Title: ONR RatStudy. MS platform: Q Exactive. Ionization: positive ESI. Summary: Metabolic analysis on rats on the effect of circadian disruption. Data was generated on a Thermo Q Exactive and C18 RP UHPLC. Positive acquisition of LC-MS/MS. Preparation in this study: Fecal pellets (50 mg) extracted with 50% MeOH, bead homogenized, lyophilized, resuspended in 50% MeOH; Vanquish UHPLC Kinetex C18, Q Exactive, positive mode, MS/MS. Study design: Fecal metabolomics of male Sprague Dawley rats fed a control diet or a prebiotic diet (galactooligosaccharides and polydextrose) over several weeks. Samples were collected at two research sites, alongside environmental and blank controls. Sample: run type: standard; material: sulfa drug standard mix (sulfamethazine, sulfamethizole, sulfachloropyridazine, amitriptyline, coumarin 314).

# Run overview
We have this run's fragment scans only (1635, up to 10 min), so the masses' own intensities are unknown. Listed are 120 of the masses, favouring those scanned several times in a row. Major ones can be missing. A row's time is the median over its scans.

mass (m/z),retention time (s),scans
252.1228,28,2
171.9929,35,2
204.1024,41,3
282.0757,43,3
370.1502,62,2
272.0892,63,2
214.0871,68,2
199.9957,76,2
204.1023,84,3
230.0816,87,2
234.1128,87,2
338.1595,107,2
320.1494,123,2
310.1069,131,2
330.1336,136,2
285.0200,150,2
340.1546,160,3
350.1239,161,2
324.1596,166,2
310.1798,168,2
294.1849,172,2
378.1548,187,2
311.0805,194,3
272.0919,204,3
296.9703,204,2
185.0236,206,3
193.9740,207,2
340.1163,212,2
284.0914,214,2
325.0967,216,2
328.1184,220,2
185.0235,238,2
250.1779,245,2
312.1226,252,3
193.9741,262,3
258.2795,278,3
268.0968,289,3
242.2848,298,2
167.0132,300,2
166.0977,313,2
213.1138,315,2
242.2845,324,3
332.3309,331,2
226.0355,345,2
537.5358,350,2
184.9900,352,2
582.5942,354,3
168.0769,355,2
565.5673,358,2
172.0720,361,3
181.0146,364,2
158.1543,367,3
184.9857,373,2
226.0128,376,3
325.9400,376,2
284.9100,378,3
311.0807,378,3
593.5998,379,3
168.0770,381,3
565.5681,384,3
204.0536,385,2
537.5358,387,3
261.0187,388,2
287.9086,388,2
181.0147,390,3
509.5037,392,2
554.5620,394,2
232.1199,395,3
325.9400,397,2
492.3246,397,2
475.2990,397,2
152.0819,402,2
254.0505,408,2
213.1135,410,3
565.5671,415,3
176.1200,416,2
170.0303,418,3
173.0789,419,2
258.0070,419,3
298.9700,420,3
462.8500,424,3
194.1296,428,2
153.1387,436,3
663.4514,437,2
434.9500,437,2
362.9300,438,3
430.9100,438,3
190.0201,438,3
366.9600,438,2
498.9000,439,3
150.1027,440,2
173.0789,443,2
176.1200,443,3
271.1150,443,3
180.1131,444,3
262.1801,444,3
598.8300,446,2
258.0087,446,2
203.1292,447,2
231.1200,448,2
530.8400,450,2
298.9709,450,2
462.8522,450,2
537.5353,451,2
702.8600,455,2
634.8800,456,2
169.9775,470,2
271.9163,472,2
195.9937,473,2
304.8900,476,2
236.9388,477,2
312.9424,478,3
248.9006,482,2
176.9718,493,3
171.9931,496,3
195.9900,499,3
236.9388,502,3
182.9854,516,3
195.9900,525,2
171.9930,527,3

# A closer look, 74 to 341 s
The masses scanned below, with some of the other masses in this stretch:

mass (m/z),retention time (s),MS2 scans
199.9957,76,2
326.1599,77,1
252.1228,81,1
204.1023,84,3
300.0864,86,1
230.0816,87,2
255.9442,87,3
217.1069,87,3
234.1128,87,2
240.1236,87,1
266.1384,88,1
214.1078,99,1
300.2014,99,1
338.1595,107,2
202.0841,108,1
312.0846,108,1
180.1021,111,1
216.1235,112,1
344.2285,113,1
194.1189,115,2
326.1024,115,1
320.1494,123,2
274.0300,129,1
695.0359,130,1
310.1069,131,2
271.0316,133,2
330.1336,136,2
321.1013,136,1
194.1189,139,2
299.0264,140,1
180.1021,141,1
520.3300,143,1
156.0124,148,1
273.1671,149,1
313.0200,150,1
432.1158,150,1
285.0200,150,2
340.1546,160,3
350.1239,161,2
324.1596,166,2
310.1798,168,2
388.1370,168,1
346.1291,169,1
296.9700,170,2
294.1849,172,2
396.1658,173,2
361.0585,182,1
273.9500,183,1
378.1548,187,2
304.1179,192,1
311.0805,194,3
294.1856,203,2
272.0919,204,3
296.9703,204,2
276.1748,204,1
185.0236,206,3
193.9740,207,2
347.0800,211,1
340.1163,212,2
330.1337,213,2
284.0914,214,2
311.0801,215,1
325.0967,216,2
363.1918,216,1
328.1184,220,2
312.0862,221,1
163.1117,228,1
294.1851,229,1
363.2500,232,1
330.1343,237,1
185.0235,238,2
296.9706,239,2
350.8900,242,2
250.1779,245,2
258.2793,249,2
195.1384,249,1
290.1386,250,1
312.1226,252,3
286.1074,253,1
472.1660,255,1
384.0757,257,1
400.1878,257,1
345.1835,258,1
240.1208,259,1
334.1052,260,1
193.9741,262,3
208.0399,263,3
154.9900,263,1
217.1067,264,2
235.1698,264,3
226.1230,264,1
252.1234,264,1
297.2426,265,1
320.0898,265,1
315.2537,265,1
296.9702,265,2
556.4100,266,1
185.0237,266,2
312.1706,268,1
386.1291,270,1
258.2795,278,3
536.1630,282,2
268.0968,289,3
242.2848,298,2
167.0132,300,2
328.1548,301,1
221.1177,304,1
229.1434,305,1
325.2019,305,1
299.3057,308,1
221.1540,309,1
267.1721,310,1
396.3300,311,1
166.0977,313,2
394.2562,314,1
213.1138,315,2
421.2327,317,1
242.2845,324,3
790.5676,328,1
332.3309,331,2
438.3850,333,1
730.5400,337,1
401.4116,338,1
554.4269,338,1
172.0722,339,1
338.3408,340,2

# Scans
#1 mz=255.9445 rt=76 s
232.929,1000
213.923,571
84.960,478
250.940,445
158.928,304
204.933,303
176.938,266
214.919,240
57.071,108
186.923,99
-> Likely inorganic or metal-containing ion. Confidence 0.80.

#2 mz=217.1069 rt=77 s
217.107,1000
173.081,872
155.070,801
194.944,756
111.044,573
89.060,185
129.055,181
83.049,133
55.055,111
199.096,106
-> [M+H]+ of C10H16O5; a weak lead is Lactone G (AA-DEG), O=C1CCCCC(=O)OCCOCCO1 or something close to it. Confidence 0.59.
Annotated peaks: 55.055 C4H7+; 83.049 C5H7O+; 89.060 C4H9O2+; 111.044 C6H7O2+; 129.055 C6H9O3+ (loss of C4H8O2); 155.070 C8H11O3+ (loss of C2H6O2); 173.081 C8H13O4+ (loss of C2H4O); 199.096 C10H15O4+ (loss of H2O); 217.107 C10H17O5+ precursor
Possible structures for C10H16O5 [M+H]+ (probability): Lactone G (AA-DEG), O=C1CCCCC(=O)OCCOCCO1, p=38%; not listed, p=62%

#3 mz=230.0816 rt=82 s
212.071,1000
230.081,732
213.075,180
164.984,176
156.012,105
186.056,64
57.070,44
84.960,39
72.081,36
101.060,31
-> Tentative composition C13H12NO3+. Confidence 0.74.
Annotated peaks: 186.056 C11H8NO2+ (loss of C2H4O); 212.071 C13H10NO2+ (loss of H2O); 230.081 C13H12NO3+ precursor

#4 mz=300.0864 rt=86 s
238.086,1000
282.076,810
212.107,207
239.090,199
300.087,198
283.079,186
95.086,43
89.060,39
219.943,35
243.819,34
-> Ion C16H14NO5+, likely [M+H]+ of C16H13NO5; structure open. Confidence 0.90.
Annotated peaks: 212.107 C14H14NO+ (loss of C2O4); 238.086 C15H12NO2+ (loss of CH2O3); 282.076 C16H12NO4+ (loss of H2O); 300.087 C16H14NO5+ precursor

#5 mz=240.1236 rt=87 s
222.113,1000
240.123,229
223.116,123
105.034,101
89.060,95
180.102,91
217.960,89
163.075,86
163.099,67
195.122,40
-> Ion C12H18NO4+, likely [M+H]+ of C12H17NO4; structure open. Confidence 0.94.
Annotated peaks: 89.060 C4H9O2+; 105.034 C7H5O+; 163.075 C10H11O2+ (loss of C2H7NO2); 180.102 C10H14NO2+ (loss of C2H4O2); 222.113 C12H16NO3+ (loss of H2O); 240.123 C12H18NO4+ precursor

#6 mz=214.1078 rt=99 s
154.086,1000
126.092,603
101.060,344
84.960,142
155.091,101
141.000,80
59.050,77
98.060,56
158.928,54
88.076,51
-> Ion C10H16NO4+, likely [M+H]+ of C10H15NO4; structure open. Confidence 0.91.
Annotated peaks: 59.050 C3H7O+; 88.076 C4H10NO+; 98.060 C5H8NO+; 101.060 C5H9O2+; 126.092 C7H12NO+ (loss of C3H4O3); 154.086 C8H12NO2+ (loss of C2H4O2)

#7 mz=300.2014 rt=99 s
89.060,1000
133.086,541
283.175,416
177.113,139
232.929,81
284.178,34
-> C12H26O7, seen as [M+NH4]+; assigned to Hexaethylene glycol, OCCOCCOCCOCCOCCOCCO. Confidence 0.94. Class: Organooxygen compounds.
Annotated peaks: 89.060 C4H9O2+ (piece *CCOCCO); 133.086 C6H13O3+ (piece *CCOCCOCCO); 283.175 C12H27O7+ (loss of NH3)
Possible structures for C12H26O7 [M+NH4]+ (probability): Hexaethylene glycol, OCCOCCOCCOCCOCCOCCO, p=94%; not listed, p=6%

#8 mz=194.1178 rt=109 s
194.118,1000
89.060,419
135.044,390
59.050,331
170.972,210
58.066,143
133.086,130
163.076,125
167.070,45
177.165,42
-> Ion C11H16NO2+, likely [M+H]+ of C11H15NO2; structure open. Confidence 0.98.
Annotated peaks: 58.066 C3H8N+; 59.050 C3H7O+; 135.044 C8H7O2+ (loss of C3H9N); 163.076 C10H11O2+ (loss of CH5N); 194.118 C11H16NO2+ precursor
Possible structures for C11H15NO2 [M+H]+ (probability): CNC(C)Cc1cccc(C(=O)O)c1 (in silico), p=15%; not listed, p=85%

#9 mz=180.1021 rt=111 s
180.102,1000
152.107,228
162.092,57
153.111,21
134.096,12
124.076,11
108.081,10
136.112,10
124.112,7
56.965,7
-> Composition C10H14NO2+; not identified further. Confidence 1.00.
Annotated peaks: 108.081 C7H10N+ (loss of C3H4O2); 124.076 C7H10NO+ (loss of C3H4O); 134.096 C9H12N+ (loss of CH2O2); 136.112 C9H14N+ (loss of CO2); 152.107 C9H14NO+ (loss of CO); 162.092 C10H12NO+ (loss of H2O); 180.102 C10H14NO2+ precursor

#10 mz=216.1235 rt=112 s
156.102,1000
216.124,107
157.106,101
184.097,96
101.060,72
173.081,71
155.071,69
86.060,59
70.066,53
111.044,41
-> Ion C10H18NO4+, likely [M+H]+ of C10H17NO4; structure open. Confidence 0.94.
Annotated peaks: 70.066 C4H8N+; 86.060 C4H8NO+; 101.060 C5H9O2+; 111.044 C6H7O2+; 155.071 C8H11O3+ (loss of C2H7NO); 156.102 C8H14NO2+ (loss of C2H4O2); 173.081 C8H13O4+ (loss of C2H5N); 184.097 C9H14NO3+ (loss of CH4O); 216.124 C10H18NO4+ precursor

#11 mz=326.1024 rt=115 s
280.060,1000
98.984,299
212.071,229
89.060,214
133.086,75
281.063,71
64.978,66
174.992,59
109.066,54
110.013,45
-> Mass differences fit C2H6O to 280.060. Low-mass fragments fit 109.066 C7H9O+, 89.060 C4H9O2+.

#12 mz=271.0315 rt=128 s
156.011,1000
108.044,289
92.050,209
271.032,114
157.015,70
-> [M+H]+, C9H10N4O2S2, Cc1nnc(NS(=O)(=O)c2ccc(N)cc2)s1, sulfamethizole [level 2].
Annotated peaks: 92.050 C6H6N+ (piece *c1ccc(N)cc1); 108.044 C6H6NO+; 156.011 C6H6NO2S+ (piece *S(=O)(=O)c1ccc(N)cc1); 271.032 C9H11N4O2S2+ precursor

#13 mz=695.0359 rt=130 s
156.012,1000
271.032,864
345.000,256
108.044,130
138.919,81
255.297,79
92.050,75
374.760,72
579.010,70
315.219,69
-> Low-mass fragments fit 92.050 C6H6N+.

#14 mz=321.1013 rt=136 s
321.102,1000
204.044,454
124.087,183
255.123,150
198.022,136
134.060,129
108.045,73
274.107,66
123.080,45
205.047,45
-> Tentative: N4-Acetylsulfamethazine (C14H16N4O3S, [M+H]+), S(=O)(=O)(Nc1nc(C)cc(C)n1)c1ccc(N=C(C)O)cc1, or a close isomer.
Annotated peaks: 124.087 C6H10N3+; 134.060 C8H8NO+; 198.022 C8H8NO3S+; 204.044 C6H10N3O3S+; 255.123 C14H15N4O+ (loss of H2O2S); 321.102 C14H17N4O3S+ precursor

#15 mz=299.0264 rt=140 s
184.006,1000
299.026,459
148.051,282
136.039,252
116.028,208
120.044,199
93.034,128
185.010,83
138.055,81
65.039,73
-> Level 3: related to the [M+H]+ ion of sulfamethizole, Cc1nnc(NS(=O)(=O)c2ccc(N)cc2)s1, with +CO (+27.9949 Da). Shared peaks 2, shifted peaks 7. Likely C10H10N4O3S2, observed as [M+H]+. The link is tentative.
Annotated peaks: 65.039 C5H5+; 93.034 C6H5O+; 116.028 C3H6N3S+; 120.044 C7H6NO+; 136.039 C7H6NO2+; 138.055 C7H8NO2+; 148.051 C7H6N3O+; 184.006 C7H6NO3S+; 299.026 C10H11N4O3S2+ precursor

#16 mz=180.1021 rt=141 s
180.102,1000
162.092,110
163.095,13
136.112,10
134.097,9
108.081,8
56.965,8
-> Ion C10H14NO2+, likely [M+H]+ of C10H13NO2; structure open. Confidence 0.97.
Annotated peaks: 108.081 C7H10N+ (loss of C3H4O2); 134.097 C9H12N+ (loss of CH2O2); 136.112 C9H14N+ (loss of CO2); 162.092 C10H12NO+ (loss of H2O); 180.102 C10H14NO2+ precursor

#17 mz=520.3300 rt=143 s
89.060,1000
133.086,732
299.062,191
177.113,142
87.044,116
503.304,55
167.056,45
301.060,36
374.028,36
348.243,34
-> C22H46O12, [M+NH4]+: undecaethylene glycol or an isomer (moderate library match). OCCOCCOCCOCCOCCOCCOCCOCCOCCOCCOCCO.
Annotated peaks: 87.044 C4H7O2+; 89.060 C4H9O2+; 133.086 C6H13O3+; 177.113 C8H17O4+; 503.304 C22H47O12+ (loss of NH3)

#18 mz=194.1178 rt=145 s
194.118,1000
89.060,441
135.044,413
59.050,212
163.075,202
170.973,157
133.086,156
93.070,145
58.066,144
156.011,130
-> Ion C11H16NO2+, likely [M+H]+ of C11H15NO2; structure open. Confidence 0.98.
Annotated peaks: 58.066 C3H8N+; 59.050 C3H7O+; 93.070 C7H9+; 135.044 C8H7O2+ (loss of C3H9N); 163.075 C10H11O2+ (loss of CH5N); 194.118 C11H16NO2+ precursor
Possible structures for C11H15NO2 [M+H]+ (probability): CNC(C)Cc1cccc(C(=O)O)c1 (in silico), p=15%; 1,3-Benzodioxolylbutanamine, CCC(N)Cc1ccc2c(c1)OCO2, p=3%; not listed, p=82%

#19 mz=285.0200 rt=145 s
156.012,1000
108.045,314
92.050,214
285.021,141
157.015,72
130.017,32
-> Putatively Sulfachloropyridazine (C10H9ClN4O2S, [M+H]+): Nc1ccc(S(=O)(=O)Nc2ccc(Cl)nn2)cc1 The isomer Sulfaclozine (Nc1ccc(S(=O)(=O)Nc2cncc(Cl)n2)cc1) fits about as well.
Annotated peaks: 92.050 C6H6N+; 108.045 C6H6NO+; 130.017 C4H5ClN3+; 156.012 C6H6NO2S+; 285.021 C10H10ClN4O2S+ precursor

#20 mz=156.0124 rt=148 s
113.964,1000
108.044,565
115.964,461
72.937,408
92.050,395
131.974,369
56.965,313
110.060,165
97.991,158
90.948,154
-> Ion C6H6NO2S+, likely [M+H]+ of C6H5NO2S; structure open. Much of the strong signal is not assigned to this ion.

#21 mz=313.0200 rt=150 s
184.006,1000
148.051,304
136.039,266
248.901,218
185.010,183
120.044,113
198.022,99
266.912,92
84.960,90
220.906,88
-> Unassigned.

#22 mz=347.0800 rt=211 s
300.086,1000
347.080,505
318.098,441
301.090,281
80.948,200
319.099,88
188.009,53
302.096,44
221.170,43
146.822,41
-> Composition C13H16N4NaO4S+; not identified further. Another ion of the same compound would help confirm this.

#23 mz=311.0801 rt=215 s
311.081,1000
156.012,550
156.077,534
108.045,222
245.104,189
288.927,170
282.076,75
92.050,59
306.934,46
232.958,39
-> Likely Sulfadimethoxine, COc1cc(NS(=O)(=O)c2ccc(N)cc2)nc(OC)n1 (C12H14N4O4S, [M+H]+). Confidence 0.75. Class: Benzene and substituted derivatives.
Annotated peaks: 92.050 C6H6N+ (piece *c1ccc(N)cc1); 108.045 C6H6NO+; 156.012 C6H6NO2S+ (piece *S(=O)(=O)c1ccc(N)cc1); 156.077 C6H10N3O2+ (piece *Nc1cc(OC)nc(OC)n1); 245.104 C12H13N4O2+ (loss of H2O2S); 311.081 C12H15N4O4S+ precursor
Possible structures for C12H14N4O4S [M+H]+ (probability): Sulfadimethoxine, COc1cc(NS(=O)(=O)c2ccc(N)cc2)nc(OC)n1, p=75%; sulphamoprine, COc1cc(OC)nc(NS(=O)(=O)c2ccc(N)cc2)n1, p=9%; Sulfadoxine, COc1ncnc(NS(=O)(=O)c2ccc(N)cc2)c1OC, p=5%; not listed, p=11%

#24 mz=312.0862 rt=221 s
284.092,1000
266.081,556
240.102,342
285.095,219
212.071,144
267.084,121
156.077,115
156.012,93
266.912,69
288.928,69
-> Ion C17H14NO5+, likely [M+H]+ of C17H13NO5; structure open. Confidence 0.72.
Annotated peaks: 212.071 C13H10NO2+; 240.102 C15H14NO2+ (loss of C2O3); 266.081 C16H12NO3+ (loss of CH2O2); 284.092 C16H14NO4+ (loss of CO)

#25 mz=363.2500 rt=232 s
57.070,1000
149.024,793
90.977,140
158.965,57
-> [M+H]+ of C22H34O4; a weak lead is Diheptyl phthalate, CCCCCCCOC(=O)c1ccccc1C(=O)OCCCCCCC or something close to it. Confidence 0.65. Class: Benzene and substituted derivatives.
Annotated peaks: 57.070 C4H9+; 149.024 C8H5O3+

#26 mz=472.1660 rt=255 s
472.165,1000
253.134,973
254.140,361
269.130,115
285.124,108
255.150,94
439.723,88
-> Ranked ion formulas (unconfirmed): C28H27NO4P+ 0.50.

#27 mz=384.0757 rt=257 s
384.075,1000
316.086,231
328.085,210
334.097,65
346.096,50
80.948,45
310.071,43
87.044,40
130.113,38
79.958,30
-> Low-mass fragments fit 87.044 C4H7O2+. Ranked ion formulas (unconfirmed): C19H15ClN3O4+ 0.16.

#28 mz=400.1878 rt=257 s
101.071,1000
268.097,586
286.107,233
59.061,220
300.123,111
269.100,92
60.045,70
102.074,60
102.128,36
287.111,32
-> Ranked ion formulas (unconfirmed): C21H26N3O5+ 0.72. Top candidate: [M+H]+ of C21H25N3O5. Assuming C21H26N3O5+: fragment formulas: 300.123 C17H18NO4+, 286.107 C16H16NO4+, 268.097 C16H14NO3+, 101.071 C4H9N2O+, 60.045 C2H6NO+, 59.061 C2H7N2+.

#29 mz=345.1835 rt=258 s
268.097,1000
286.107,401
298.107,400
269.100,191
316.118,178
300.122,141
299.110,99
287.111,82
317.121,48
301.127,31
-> Tentative composition C19H25N2O4+. A better scan would help confirm this. Confidence 0.77.
Annotated peaks: 268.097 C16H14NO3+; 286.107 C16H16NO4+ (loss of C3H9N); 300.122 C17H18NO4+ (loss of C2H7N)
Possible structures for C19H21NO4 [M+NH4]+ (probability): CC(C)OC(=O)c1cc2cc3c4c(c2oc1=O)CCCN4CCC3, p=31%; not listed, p=69%

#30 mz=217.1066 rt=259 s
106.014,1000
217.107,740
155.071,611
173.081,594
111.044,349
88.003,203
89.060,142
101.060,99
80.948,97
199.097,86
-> Composition C10H17O5+; not identified further. A better scan would help confirm this. Confidence 0.96.
Annotated peaks: 89.060 C4H9O2+; 101.060 C5H9O2+; 111.044 C6H7O2+; 155.071 C8H11O3+ (loss of C2H6O2); 173.081 C8H13O4+ (loss of C2H4O); 199.097 C10H15O4+ (loss of H2O); 217.107 C10H17O5+ precursor

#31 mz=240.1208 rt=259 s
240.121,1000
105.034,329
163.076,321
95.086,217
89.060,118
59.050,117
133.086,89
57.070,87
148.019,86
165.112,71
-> Low-mass fragments fit 95.086 C7H11+, 89.060 C4H9O2+, 59.050 C3H7O+, 57.070 C4H9+. Ranked ion formulas (unconfirmed): C10H19NNaO4+ 0.09.

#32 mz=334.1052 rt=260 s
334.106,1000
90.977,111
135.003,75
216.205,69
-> Tentative composition C18H17NNaO4+. Another ion of the same compound would help confirm this.

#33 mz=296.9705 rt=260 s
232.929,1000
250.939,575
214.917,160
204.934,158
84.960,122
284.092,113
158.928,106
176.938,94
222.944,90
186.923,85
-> Likely inorganic or metal-containing ion. Confidence 0.80.

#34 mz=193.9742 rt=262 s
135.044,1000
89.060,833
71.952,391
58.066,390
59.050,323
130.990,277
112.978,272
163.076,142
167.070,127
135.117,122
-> Unknown.

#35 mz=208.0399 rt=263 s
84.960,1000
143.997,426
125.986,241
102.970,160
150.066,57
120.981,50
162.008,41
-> Reads as calcium adduct ion (CaC7H10N3O2+). Confidence 0.80.

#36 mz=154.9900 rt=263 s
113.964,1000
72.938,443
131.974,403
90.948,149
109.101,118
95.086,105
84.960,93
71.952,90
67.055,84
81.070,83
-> Reads as iron adduct ion (FeC4H7N2O+). Confidence 0.96.

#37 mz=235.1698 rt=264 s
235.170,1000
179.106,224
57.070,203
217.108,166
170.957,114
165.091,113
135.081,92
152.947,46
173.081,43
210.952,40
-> Likely 3,5-Ditert-butyl-4-hydroxybenzaldehyde, CC(C)(C)c1cc(C=O)cc(C(C)(C)C)c1O (C15H22O2, [M+H]+). Confidence 0.74.
Annotated peaks: 57.070 C4H9+ (piece *C(C)(C)C); 135.081 C9H11O+; 165.091 C10H13O2+ (loss of C5H10); 179.106 C11H15O2+ (piece *c1cc(C=O)cc(C(C)(C)C)c1O); 235.170 C15H23O2+ precursor
Possible structures for C15H22O2 [M+H]+ (probability): 3,5-Ditert-butyl-4-hydroxybenzaldehyde, CC(C)(C)c1cc(C=O)cc(C(C)(C)C)c1O, p=74%; 3,5-Di-tert-butylsalicylaldehyde, CC(C)(C)c1cc(C=O)c(O)c(C(C)(C)C)c1, p=10%; not listed, p=16%

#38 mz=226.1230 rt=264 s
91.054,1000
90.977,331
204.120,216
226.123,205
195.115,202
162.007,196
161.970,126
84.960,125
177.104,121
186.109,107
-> Composition C15H16NO+; not identified further. Much of the strong signal is not assigned to this ion.

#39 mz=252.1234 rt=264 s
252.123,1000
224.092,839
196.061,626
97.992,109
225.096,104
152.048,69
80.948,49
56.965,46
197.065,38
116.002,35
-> Likely CCOC(=O)c1cc(C(=O)OCC)c(C)nc1C (C13H17NO4, [M+H]+). Confidence 0.71. Class: Pyridines and derivatives.
Annotated peaks: 196.061 C9H10NO4+ (loss of C4H8); 224.092 C11H14NO4+ (loss of C2H4); 252.123 C13H18NO4+ precursor
Possible structures for C13H17NO4 [M+H]+ (probability): CCOC(=O)c1cc(C(=O)OCC)c(C)nc1C, p=71%; diethyl 2-ethylpyridine-3,5-dicarboxylate, CCOC(=O)c1cnc(CC)c(C(=O)OCC)c1, p=8%; not listed, p=21%

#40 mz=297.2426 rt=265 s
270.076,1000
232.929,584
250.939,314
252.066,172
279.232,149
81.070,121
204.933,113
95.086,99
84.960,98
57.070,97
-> Composition C18H33O3+; not identified further. Much of the strong signal is not assigned to this ion.

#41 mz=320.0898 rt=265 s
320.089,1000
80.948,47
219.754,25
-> Tentative composition C17H15NNaO4+. Another ion of the same compound would help confirm this.

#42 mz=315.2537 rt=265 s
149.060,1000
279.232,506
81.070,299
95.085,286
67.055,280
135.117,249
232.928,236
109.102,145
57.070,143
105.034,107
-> Ion C18H35O4+, likely [M+H]+ of C18H34O4; structure open. Confidence 0.70.
Annotated peaks: 57.070 C4H9+; 67.055 C5H7+; 81.070 C6H9+; 95.085 C7H11+; 105.034 C7H5O+; 109.102 C8H13+; 135.117 C10H15+; 279.232 C18H31O2+ (loss of 2 H2O)

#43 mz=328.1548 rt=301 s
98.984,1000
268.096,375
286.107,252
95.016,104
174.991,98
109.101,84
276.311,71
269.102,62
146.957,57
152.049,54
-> Mass differences fit C3H6 to 286.107. Low-mass fragments fit 109.101 C8H13+.

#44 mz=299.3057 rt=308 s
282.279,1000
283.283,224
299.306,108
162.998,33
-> [M+H]+ of C18H38N2O; a weak lead is N-(2-aminoethyl)hexadecanamide, CCCCCCCCCCCCCCCC(=O)NCCN or something close to it. Confidence 0.60.
Annotated peaks: 282.279 C18H36NO+ (loss of NH3); 299.306 C18H39N2O+ precursor

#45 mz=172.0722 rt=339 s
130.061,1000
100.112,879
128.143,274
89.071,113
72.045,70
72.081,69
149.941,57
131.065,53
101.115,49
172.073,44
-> Ion C6H10N3O3+, likely [M+H]+ of C6H9N3O3; structure open.

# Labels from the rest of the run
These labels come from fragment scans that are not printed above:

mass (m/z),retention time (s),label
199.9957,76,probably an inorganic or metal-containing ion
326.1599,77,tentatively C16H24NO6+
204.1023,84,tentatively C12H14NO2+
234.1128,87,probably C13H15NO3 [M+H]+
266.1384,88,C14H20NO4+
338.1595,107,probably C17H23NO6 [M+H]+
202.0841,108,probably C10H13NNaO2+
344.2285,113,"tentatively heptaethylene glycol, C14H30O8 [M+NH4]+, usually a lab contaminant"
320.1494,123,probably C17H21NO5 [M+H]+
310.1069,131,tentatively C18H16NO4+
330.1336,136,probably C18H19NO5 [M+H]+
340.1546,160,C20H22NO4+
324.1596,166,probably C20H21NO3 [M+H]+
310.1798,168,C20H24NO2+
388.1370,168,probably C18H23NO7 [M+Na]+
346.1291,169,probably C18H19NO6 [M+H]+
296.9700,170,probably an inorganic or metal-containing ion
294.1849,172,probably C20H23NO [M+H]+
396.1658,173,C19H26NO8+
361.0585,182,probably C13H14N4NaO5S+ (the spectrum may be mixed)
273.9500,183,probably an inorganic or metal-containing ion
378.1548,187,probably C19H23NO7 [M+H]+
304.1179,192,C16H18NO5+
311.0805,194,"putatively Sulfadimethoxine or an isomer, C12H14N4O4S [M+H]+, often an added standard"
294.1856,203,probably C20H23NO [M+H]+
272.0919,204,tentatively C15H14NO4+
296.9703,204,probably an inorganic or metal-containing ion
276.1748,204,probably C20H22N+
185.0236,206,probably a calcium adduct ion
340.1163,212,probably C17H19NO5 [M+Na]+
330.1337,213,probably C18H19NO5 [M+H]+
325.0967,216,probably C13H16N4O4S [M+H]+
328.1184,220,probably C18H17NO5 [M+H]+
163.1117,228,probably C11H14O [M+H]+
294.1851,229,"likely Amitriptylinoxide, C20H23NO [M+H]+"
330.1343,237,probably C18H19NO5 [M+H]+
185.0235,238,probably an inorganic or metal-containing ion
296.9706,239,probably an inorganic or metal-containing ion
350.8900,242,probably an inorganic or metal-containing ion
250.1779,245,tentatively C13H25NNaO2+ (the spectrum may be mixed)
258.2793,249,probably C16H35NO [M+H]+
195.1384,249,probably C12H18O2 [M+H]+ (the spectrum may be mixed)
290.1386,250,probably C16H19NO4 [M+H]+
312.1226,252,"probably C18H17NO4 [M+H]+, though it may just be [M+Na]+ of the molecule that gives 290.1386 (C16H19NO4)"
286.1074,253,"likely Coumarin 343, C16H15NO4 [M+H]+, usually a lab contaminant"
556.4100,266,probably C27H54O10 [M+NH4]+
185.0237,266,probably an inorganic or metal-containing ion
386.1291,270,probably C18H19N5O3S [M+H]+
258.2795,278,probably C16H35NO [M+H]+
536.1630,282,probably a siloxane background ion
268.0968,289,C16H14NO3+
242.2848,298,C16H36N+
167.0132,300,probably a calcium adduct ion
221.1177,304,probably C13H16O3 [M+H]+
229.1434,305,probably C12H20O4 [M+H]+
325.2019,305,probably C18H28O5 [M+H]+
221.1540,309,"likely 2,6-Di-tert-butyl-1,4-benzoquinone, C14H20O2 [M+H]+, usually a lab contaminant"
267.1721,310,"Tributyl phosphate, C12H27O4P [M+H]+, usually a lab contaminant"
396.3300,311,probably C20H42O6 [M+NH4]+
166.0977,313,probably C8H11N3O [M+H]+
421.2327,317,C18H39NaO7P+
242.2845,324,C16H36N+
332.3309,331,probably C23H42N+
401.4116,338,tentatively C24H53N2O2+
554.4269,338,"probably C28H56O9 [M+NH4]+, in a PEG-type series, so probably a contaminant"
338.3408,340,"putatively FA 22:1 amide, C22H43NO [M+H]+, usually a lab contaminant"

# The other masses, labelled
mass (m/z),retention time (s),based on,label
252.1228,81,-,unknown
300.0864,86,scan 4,probably C16H13NO5 [M+H]+
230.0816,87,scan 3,tentatively C13H12NO3+
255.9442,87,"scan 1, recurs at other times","probably an inorganic or metal-containing ion (perhaps background, or a peak's tail)"
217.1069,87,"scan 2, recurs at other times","tentatively Lactone G (AA-DEG) or an isomer, C10H16O5 [M+H]+, usually a lab contaminant (perhaps background, or a peak's tail)"
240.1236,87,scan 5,probably C12H17NO4 [M+H]+
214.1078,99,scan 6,probably C10H15NO4 [M+H]+
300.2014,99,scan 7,"Hexaethylene glycol, C12H26O7 [M+NH4]+, usually a lab contaminant"
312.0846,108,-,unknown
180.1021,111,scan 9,C10H14NO2+
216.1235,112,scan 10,probably C10H17NO4 [M+H]+
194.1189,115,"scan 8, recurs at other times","probably C11H15NO2 [M+H]+ (perhaps background, or a peak's tail)"
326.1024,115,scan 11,unknown
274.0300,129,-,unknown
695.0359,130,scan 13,unknown
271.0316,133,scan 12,"putatively sulfamethizole, C9H10N4O2S2 [M+H]+, often an added standard"
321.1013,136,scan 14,"tentatively N4-Acetylsulfamethazine or an isomer, C14H16N4O3S [M+H]+"
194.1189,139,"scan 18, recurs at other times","probably C11H15NO2 [M+H]+ (perhaps background, or a peak's tail)"
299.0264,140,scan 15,probably C10H10N4O3S2 [M+H]+
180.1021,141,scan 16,probably C10H13NO2 [M+H]+
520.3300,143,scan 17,"tentatively undecaethylene glycol or an isomer, C22H46O12 [M+NH4]+, usually a lab contaminant"
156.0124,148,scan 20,probably C6H5NO2S [M+H]+ (the spectrum may be mixed)
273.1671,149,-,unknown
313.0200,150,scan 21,unknown
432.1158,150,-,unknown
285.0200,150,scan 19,"putatively Sulfachloropyridazine or an isomer, C10H9ClN4O2S [M+H]+, often an added standard"
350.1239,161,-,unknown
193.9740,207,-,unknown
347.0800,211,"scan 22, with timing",probably [M+Na]+ of the molecule that gives 325.0967 (C13H16N4O4S)
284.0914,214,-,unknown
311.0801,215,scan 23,"likely Sulfadimethoxine, C12H14N4O4S [M+H]+, often an added standard"
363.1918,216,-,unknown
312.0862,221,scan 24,probably C17H13NO5 [M+H]+
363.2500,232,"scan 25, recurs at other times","tentatively Diheptyl phthalate or an isomer, C22H34O4 [M+H]+, usually a lab contaminant (perhaps background, or a peak's tail)"
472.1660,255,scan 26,unknown
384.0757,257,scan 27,unknown
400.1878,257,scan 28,unknown
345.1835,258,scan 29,tentatively C19H25N2O4+
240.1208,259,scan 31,unknown
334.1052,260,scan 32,tentatively C18H17NNaO4+
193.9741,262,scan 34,unknown
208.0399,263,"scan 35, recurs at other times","probably a calcium adduct ion (perhaps background, or a peak's tail)"
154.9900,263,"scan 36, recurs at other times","probably an iron adduct ion (perhaps background, or a peak's tail)"
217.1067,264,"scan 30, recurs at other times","probably C10H17O5+ (perhaps background, or a peak's tail)"
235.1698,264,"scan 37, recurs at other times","likely 3,5-Ditert-butyl-4-hydroxybenzaldehyde, C15H22O2 [M+H]+, usually a lab contaminant (perhaps background, or a peak's tail)"
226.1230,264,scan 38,probably C15H16NO+ (the spectrum may be mixed)
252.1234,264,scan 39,"likely CCOC(=O)c1cc(C(=O)OCC)c(C)nc1C, C13H17NO4 [M+H]+"
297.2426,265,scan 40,probably C18H33O3+ (the spectrum may be mixed)
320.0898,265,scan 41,tentatively C17H15NNaO4+
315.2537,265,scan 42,probably C18H34O4 [M+H]+
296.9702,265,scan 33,probably an inorganic or metal-containing ion
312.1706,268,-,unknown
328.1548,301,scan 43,unknown
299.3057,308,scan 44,"tentatively N-(2-aminoethyl)hexadecanamide or an isomer, C18H38N2O [M+H]+, usually a lab contaminant"
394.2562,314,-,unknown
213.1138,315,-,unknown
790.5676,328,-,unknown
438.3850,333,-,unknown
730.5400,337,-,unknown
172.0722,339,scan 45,probably C6H9N3O3 [M+H]+

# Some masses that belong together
- At 216 s, 2 masses probably come from one molecule, C13H16N4O4S: 325.0967 [M+H]+ and 347.0800 [M+Na]+.